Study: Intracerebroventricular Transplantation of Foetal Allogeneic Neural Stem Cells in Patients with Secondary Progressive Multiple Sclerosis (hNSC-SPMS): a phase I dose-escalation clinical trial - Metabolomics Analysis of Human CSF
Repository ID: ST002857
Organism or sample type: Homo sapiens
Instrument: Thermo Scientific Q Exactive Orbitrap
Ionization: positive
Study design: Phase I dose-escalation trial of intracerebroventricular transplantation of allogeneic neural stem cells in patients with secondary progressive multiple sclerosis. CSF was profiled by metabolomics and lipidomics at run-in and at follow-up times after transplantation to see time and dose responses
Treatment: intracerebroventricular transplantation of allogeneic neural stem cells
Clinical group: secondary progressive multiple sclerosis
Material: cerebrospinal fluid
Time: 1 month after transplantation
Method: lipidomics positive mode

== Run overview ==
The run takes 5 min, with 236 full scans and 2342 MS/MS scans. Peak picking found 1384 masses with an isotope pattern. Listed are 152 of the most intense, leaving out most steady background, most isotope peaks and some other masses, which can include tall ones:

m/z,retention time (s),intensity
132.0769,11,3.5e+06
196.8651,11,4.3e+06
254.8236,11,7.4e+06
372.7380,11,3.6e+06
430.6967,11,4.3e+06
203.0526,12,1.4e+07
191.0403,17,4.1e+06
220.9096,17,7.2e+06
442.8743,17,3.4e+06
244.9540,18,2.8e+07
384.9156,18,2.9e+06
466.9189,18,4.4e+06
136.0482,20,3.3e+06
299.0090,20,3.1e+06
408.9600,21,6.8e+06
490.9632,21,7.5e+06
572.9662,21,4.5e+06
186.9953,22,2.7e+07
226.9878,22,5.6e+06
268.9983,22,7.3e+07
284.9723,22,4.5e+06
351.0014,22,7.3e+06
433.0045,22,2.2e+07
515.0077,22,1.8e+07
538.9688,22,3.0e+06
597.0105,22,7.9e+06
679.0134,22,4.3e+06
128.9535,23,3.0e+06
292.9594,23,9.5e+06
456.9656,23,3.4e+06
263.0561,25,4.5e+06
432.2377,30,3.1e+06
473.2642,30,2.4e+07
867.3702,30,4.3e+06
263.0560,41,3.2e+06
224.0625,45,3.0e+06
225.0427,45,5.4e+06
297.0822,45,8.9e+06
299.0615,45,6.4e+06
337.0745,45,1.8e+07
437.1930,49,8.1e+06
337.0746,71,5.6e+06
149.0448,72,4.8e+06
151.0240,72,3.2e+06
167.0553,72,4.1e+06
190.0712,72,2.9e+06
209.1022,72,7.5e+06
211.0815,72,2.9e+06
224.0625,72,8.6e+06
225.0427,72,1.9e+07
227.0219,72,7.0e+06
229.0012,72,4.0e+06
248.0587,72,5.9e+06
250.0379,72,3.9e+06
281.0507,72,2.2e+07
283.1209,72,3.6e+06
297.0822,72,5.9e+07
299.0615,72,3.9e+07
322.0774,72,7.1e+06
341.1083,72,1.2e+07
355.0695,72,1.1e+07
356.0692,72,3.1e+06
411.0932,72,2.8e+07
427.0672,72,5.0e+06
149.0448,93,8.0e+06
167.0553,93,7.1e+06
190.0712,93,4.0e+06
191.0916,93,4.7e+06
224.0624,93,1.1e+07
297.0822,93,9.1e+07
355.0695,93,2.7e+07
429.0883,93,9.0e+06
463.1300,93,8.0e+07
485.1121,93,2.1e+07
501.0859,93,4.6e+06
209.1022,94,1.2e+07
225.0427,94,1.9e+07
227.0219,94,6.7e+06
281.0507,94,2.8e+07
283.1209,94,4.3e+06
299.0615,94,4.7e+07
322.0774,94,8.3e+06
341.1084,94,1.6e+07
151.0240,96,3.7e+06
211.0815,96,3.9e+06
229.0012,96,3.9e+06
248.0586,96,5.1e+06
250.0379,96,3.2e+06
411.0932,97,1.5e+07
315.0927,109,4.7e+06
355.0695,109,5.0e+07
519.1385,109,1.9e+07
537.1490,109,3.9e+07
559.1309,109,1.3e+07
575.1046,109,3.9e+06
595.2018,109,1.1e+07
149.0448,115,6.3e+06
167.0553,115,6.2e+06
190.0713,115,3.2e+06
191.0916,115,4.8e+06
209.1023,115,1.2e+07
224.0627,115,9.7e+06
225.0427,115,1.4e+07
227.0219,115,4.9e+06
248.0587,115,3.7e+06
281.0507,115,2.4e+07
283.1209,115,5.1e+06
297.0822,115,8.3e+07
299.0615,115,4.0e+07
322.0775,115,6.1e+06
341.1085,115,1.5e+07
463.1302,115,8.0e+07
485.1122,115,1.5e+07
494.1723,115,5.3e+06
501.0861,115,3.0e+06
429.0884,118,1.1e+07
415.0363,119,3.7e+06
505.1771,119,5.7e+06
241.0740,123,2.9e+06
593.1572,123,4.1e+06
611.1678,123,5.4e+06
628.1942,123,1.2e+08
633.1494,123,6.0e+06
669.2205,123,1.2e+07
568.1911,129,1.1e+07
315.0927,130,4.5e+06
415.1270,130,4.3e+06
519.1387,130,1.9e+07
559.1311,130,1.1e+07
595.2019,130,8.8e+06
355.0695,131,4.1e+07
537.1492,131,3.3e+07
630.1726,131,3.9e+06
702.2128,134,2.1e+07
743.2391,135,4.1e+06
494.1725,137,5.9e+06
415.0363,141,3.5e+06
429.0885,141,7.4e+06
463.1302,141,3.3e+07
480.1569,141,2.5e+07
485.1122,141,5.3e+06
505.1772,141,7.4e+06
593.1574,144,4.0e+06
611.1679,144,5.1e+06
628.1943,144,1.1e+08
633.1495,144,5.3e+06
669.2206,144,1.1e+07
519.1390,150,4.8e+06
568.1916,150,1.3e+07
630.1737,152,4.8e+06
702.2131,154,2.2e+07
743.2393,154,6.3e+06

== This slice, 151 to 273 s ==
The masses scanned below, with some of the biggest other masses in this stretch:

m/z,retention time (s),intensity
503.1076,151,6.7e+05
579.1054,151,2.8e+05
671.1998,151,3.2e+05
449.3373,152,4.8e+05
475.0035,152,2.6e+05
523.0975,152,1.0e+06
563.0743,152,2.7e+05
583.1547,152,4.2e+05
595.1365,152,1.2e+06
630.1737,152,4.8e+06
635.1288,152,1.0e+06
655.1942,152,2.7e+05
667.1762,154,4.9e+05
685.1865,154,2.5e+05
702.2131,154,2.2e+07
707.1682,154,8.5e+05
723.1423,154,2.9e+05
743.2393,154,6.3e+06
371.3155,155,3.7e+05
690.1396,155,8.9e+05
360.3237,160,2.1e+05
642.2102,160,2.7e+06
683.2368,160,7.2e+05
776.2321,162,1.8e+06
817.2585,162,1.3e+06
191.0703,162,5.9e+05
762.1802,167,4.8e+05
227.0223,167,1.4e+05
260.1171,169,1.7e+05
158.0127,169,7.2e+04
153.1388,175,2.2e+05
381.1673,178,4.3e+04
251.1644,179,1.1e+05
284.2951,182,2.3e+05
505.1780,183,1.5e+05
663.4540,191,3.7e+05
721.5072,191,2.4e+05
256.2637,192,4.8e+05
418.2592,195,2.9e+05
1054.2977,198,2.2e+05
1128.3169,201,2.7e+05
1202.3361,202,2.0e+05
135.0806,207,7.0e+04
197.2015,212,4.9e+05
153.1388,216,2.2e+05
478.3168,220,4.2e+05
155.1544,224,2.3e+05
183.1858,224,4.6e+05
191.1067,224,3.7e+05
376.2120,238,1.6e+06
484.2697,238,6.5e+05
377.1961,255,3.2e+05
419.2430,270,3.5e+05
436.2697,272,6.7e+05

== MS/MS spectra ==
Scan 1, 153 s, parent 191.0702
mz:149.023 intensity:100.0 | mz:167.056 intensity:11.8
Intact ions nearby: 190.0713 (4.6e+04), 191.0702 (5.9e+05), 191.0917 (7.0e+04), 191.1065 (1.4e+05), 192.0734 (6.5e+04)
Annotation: The ion is C11H11O3+. Estimated probability 0.99.
Assigned peaks:
- 149.023 C8H5O3+ (C3H6 lost)

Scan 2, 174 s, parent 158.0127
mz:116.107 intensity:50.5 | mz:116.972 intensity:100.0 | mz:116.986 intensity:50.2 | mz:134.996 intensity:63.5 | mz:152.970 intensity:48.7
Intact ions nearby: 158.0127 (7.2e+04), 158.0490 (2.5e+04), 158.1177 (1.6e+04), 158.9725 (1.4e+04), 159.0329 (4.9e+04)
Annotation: Reads as inorganic or metal-containing ion. This scan alone may not settle the call. Estimated probability 0.78.

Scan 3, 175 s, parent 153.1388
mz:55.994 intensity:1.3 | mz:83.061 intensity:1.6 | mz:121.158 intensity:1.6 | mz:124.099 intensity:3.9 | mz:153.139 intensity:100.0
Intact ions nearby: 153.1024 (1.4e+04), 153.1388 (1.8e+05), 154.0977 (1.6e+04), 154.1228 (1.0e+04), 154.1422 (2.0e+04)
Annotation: The ion is C9H17N2+. Estimated probability 0.96.
Assigned peaks:
- 83.061 C4H7N2+ (C5H10 lost)
- 153.139 C9H17N2+ precursor

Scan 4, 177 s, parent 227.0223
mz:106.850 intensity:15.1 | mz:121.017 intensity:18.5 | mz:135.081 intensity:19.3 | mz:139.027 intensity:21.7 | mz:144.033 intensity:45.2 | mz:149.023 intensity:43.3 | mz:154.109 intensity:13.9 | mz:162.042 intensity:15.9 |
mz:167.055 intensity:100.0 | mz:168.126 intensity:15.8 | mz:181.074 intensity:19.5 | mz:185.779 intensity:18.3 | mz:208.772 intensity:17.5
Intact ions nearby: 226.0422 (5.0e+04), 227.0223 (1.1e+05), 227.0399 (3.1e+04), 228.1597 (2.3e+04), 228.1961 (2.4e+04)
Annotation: Reads as siloxane background ion. Estimated probability 0.95.

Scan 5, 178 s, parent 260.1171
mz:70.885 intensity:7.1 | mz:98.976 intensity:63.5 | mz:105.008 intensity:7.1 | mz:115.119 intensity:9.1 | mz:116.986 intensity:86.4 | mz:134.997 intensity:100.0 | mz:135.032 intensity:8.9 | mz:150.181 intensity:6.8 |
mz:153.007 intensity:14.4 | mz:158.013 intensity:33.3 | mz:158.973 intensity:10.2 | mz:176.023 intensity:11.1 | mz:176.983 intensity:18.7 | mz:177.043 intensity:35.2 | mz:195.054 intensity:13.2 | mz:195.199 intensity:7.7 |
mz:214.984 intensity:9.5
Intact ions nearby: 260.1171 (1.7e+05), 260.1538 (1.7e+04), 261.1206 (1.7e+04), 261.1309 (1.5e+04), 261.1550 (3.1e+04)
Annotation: Reads as calcium adduct ion (CaC10H22NO4+). Estimated probability 0.93.

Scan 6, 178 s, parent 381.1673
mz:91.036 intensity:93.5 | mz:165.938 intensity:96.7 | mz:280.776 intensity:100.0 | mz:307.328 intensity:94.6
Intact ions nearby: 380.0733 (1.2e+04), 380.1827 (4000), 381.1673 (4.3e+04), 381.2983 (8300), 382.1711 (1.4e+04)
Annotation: The ion is C21H26NaO5+. This ion alone may not settle the call. Some main peaks are unassigned, so the spectrum may be mixed.

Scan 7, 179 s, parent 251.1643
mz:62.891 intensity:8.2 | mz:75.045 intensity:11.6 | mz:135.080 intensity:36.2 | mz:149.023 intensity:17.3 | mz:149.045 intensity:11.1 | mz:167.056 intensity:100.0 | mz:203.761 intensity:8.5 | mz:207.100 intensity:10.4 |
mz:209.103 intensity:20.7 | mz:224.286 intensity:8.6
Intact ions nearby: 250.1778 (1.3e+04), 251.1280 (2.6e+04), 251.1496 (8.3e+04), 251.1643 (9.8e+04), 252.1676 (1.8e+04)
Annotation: Tentative composition C15H23O3+. This spectrum alone may not be enough to confirm it. Some main peaks are unassigned, so the spectrum may be mixed. The spectrum may be mixed.

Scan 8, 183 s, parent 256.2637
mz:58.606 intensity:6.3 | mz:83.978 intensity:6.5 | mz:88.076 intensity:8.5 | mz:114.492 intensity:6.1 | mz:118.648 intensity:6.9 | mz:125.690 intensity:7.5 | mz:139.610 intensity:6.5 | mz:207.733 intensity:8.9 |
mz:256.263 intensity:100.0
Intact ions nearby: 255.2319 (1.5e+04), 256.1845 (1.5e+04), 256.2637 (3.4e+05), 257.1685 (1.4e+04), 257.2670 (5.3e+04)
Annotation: The ion is C16H34NO+. This scan alone may not settle the call.

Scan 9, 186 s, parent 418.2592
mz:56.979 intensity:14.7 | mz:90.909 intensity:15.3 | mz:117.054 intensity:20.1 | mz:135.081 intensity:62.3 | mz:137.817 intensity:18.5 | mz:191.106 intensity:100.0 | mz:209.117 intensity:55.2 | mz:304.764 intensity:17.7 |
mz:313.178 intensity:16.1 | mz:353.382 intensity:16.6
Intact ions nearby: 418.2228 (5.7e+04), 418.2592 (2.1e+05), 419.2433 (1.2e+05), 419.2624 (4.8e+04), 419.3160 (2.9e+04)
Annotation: Ion C24H36NO5+, likely [M+NH4]+ of C24H32O5; structure open. Estimated probability 0.95.
Assigned peaks:
- 117.054 C5H9O3+
- 135.081 C9H11O+
- 191.106 C12H15O2+
- 209.117 C12H17O3+
Chance of each structure for C24H32O5 [M+NH4]+:
- CCCOCC(O)COc1ccc(C(C)(C)c2ccc(OCC3CO3)cc2)cc1 0.27
- CC(C)OCC(O)COc1ccc(C(C)(C)c2ccc(OCC3CO3)cc2)cc1 (in silico) 0.16
- not listed 0.57

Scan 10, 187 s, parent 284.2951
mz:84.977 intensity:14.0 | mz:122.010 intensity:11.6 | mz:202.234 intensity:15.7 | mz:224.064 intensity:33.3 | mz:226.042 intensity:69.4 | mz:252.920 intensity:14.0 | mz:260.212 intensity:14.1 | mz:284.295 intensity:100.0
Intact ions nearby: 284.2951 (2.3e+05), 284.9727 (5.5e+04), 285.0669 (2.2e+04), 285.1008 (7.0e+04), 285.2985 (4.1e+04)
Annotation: Tentative composition C18H38NO+. Some main peaks are unassigned, so the spectrum may be mixed.

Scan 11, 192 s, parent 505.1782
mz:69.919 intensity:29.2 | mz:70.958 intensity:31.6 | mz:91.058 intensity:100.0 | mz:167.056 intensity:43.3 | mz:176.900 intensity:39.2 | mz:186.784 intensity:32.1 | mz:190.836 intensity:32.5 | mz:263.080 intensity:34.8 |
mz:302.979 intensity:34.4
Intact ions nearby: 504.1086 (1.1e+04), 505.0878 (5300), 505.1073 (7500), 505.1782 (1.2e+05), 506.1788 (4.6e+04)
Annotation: Reads as siloxane background ion. This scan alone may not settle the call. Estimated probability 0.93.

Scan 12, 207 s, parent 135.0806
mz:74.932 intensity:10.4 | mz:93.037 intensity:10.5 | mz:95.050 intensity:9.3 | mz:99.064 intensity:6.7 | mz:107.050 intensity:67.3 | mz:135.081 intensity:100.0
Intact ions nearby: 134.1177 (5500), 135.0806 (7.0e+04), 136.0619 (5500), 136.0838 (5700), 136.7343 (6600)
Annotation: The ion is C9H11O+. Estimated probability 0.99.
Assigned peaks:
- 95.050 C6H7O+ (C3H4 lost)
- 107.050 C7H7O+ (C2H4 lost)
- 135.081 C9H11O+ precursor

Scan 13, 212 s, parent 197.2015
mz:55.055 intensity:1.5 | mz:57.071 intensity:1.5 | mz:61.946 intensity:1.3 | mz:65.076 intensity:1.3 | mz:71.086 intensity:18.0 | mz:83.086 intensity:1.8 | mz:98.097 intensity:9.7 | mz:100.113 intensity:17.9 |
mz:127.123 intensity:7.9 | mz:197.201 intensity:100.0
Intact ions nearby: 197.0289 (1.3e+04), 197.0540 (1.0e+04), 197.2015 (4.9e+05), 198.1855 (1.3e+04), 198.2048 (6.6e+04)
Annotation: The ion is C12H25N2+. Estimated probability 0.99.
Assigned peaks:
- 55.055 C4H7+
- 57.071 C4H9+
- 71.086 C5H11+
- 83.086 C6H11+
- 98.097 C6H12N+ (C6H13N lost)
- 100.113 C6H14N+ (C6H11N lost)
- 127.123 C7H15N2+ (C5H10 lost)
- 197.201 C12H25N2+ precursor

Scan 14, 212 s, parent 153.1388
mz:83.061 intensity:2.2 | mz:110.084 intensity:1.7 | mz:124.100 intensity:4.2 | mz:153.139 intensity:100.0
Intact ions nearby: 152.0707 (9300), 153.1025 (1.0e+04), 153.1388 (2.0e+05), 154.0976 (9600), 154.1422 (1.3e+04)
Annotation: The ion is C9H17N2+. Estimated probability 1.00.
Assigned peaks:
- 83.061 C4H7N2+ (C5H10 lost)
- 153.139 C9H17N2+ precursor

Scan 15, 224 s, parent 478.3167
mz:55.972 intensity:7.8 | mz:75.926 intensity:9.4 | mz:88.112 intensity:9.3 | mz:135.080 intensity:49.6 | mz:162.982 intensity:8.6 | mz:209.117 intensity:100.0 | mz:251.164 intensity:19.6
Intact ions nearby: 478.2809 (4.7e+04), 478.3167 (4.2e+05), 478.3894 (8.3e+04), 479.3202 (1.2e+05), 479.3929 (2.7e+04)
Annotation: Tentatively CC(C)OCC(O)COc1ccc(C(C)(C)c2ccc(OCC(O)COC(C)C)cc2)cc1 or a related isomer (C27H40O6, [M+NH4]+). Estimated probability 0.51.
Assigned peaks:
- 135.080 C9H11O+
- 209.117 C12H17O3+
- 251.164 C15H23O3+
Chance of each structure for C27H40O6 [M+NH4]+:
- CC(C)OCC(O)COc1ccc(C(C)(C)c2ccc(OCC(O)COC(C)C)cc2)cc1 0.41
- not listed 0.59

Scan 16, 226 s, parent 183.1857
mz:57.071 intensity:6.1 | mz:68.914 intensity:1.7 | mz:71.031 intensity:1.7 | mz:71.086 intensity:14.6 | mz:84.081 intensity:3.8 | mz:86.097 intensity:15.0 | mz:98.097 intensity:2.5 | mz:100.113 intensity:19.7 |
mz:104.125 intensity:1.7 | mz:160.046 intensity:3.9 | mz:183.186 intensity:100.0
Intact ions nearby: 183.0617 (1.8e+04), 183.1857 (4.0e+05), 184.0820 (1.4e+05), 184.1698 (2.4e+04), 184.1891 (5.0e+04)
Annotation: The ion is C11H23N2+. Estimated probability 0.99.
Assigned peaks:
- 57.071 C4H9+
- 71.086 C5H11+
- 84.081 C5H10N+ (C6H13N lost)
- 86.097 C5H12N+ (C6H11N lost)
- 98.097 C6H12N+ (C5H11N lost)
- 100.113 C6H14N+ (C5H9N lost)
- 183.186 C11H23N2+ precursor

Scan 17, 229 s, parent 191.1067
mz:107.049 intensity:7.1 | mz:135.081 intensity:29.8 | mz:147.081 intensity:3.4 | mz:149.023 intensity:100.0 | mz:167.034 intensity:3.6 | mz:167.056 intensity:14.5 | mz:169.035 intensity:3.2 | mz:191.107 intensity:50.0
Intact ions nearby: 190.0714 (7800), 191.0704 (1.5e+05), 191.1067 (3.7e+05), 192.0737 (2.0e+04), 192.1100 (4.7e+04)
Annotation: The ion is C12H15O2+. This ion alone may not settle the call. Some main peaks are unassigned, so the spectrum may be mixed.

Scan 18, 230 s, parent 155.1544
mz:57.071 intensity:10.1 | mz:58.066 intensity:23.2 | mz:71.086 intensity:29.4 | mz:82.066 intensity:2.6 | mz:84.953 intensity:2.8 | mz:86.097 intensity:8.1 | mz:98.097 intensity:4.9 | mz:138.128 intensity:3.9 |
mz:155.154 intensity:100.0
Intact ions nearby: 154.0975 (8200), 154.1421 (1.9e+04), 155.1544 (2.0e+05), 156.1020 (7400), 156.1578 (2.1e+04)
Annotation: Ion C9H19N2+, likely [M+H]+ of C9H18N2; structure open. Estimated probability 0.74.
Assigned peaks:
- 57.071 C4H9+ (C5H10N2 lost)
- 58.066 C3H8N+ (C6H11N lost)
- 71.086 C5H11+ (C4H8N2 lost)
- 82.066 C5H8N+ (C4H11N lost)
- 86.097 C5H12N+ (C4H7N lost)
- 98.097 C6H12N+ (C3H7N lost)
- 138.128 C9H16N+ (NH3 lost)
- 155.154 C9H19N2+ precursor

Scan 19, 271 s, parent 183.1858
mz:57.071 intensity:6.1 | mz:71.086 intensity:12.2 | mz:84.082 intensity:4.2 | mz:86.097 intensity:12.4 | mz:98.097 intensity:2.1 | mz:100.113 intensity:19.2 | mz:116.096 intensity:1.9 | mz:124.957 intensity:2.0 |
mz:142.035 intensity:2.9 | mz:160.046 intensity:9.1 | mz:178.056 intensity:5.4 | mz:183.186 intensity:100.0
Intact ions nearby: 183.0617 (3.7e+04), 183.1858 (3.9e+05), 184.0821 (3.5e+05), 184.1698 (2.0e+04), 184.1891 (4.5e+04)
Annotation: The ion is C11H23N2+. Estimated probability 0.99.
Assigned peaks:
- 57.071 C4H9+
- 71.086 C5H11+
- 84.082 C5H10N+ (C6H13N lost)
- 86.097 C5H12N+ (C6H11N lost)
- 98.097 C6H12N+ (C5H11N lost)
- 100.113 C6H14N+ (C5H9N lost)
- 183.186 C11H23N2+ precursor

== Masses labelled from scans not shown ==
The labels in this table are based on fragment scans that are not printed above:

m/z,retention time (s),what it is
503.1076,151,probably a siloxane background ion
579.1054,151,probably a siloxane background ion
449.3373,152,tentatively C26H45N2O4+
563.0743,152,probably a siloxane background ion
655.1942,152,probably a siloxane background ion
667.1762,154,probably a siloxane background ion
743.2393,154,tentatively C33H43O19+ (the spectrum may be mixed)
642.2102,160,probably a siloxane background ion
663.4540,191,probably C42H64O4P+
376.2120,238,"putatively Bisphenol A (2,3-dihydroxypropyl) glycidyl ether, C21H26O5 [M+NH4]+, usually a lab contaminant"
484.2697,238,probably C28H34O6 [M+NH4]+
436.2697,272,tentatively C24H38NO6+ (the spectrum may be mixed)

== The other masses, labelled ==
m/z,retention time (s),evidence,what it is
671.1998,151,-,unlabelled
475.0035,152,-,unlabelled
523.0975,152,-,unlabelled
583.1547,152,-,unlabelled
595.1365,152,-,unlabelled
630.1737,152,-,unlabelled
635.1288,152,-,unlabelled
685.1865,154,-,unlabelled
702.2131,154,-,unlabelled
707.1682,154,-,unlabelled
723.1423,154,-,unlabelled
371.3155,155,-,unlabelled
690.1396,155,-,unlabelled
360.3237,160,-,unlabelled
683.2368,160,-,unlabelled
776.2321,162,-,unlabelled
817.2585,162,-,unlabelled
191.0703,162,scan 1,C11H11O3+
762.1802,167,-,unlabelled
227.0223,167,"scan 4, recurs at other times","probably a siloxane background ion (perhaps background, or a peak's tail)"
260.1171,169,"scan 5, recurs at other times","probably a calcium adduct ion (perhaps background, or a peak's tail)"
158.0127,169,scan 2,probably an inorganic or metal-containing ion
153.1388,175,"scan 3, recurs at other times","C9H17N2+ (perhaps background, or a peak's tail)"
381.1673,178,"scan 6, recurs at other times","probably C21H26NaO5+ (the spectrum may be mixed) (perhaps background, or a peak's tail)"
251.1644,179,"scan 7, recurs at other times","tentatively C15H23O3+ (the spectrum may be mixed) (perhaps background, or a peak's tail)"
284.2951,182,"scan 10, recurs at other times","tentatively C18H38NO+ (the spectrum may be mixed) (perhaps background, or a peak's tail)"
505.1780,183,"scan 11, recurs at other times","probably a siloxane background ion (perhaps background, or a peak's tail)"
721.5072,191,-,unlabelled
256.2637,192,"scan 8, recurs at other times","probably C16H34NO+ (perhaps background, or a peak's tail)"
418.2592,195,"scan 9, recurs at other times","probably C24H32O5 [M+NH4]+ (perhaps background, or a peak's tail)"
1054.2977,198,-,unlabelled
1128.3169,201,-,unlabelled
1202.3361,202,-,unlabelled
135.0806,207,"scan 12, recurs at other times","C9H11O+ (perhaps background, or a peak's tail)"
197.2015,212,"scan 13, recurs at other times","C12H25N2+ (perhaps background, or a peak's tail)"
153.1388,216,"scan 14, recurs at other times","C9H17N2+ (perhaps background, or a peak's tail)"
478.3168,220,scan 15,"tentatively CC(C)OCC(O)COc1ccc(C(C)(C)c2ccc(OCC(O)COC(C)C)cc2)cc1 or an isomer, C27H40O6 [M+NH4]+, usually a lab contaminant"
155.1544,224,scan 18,probably C9H18N2 [M+H]+
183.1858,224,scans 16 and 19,C11H23N2+
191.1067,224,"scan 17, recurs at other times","probably C12H15O2+ (the spectrum may be mixed) (perhaps background, or a peak's tail)"
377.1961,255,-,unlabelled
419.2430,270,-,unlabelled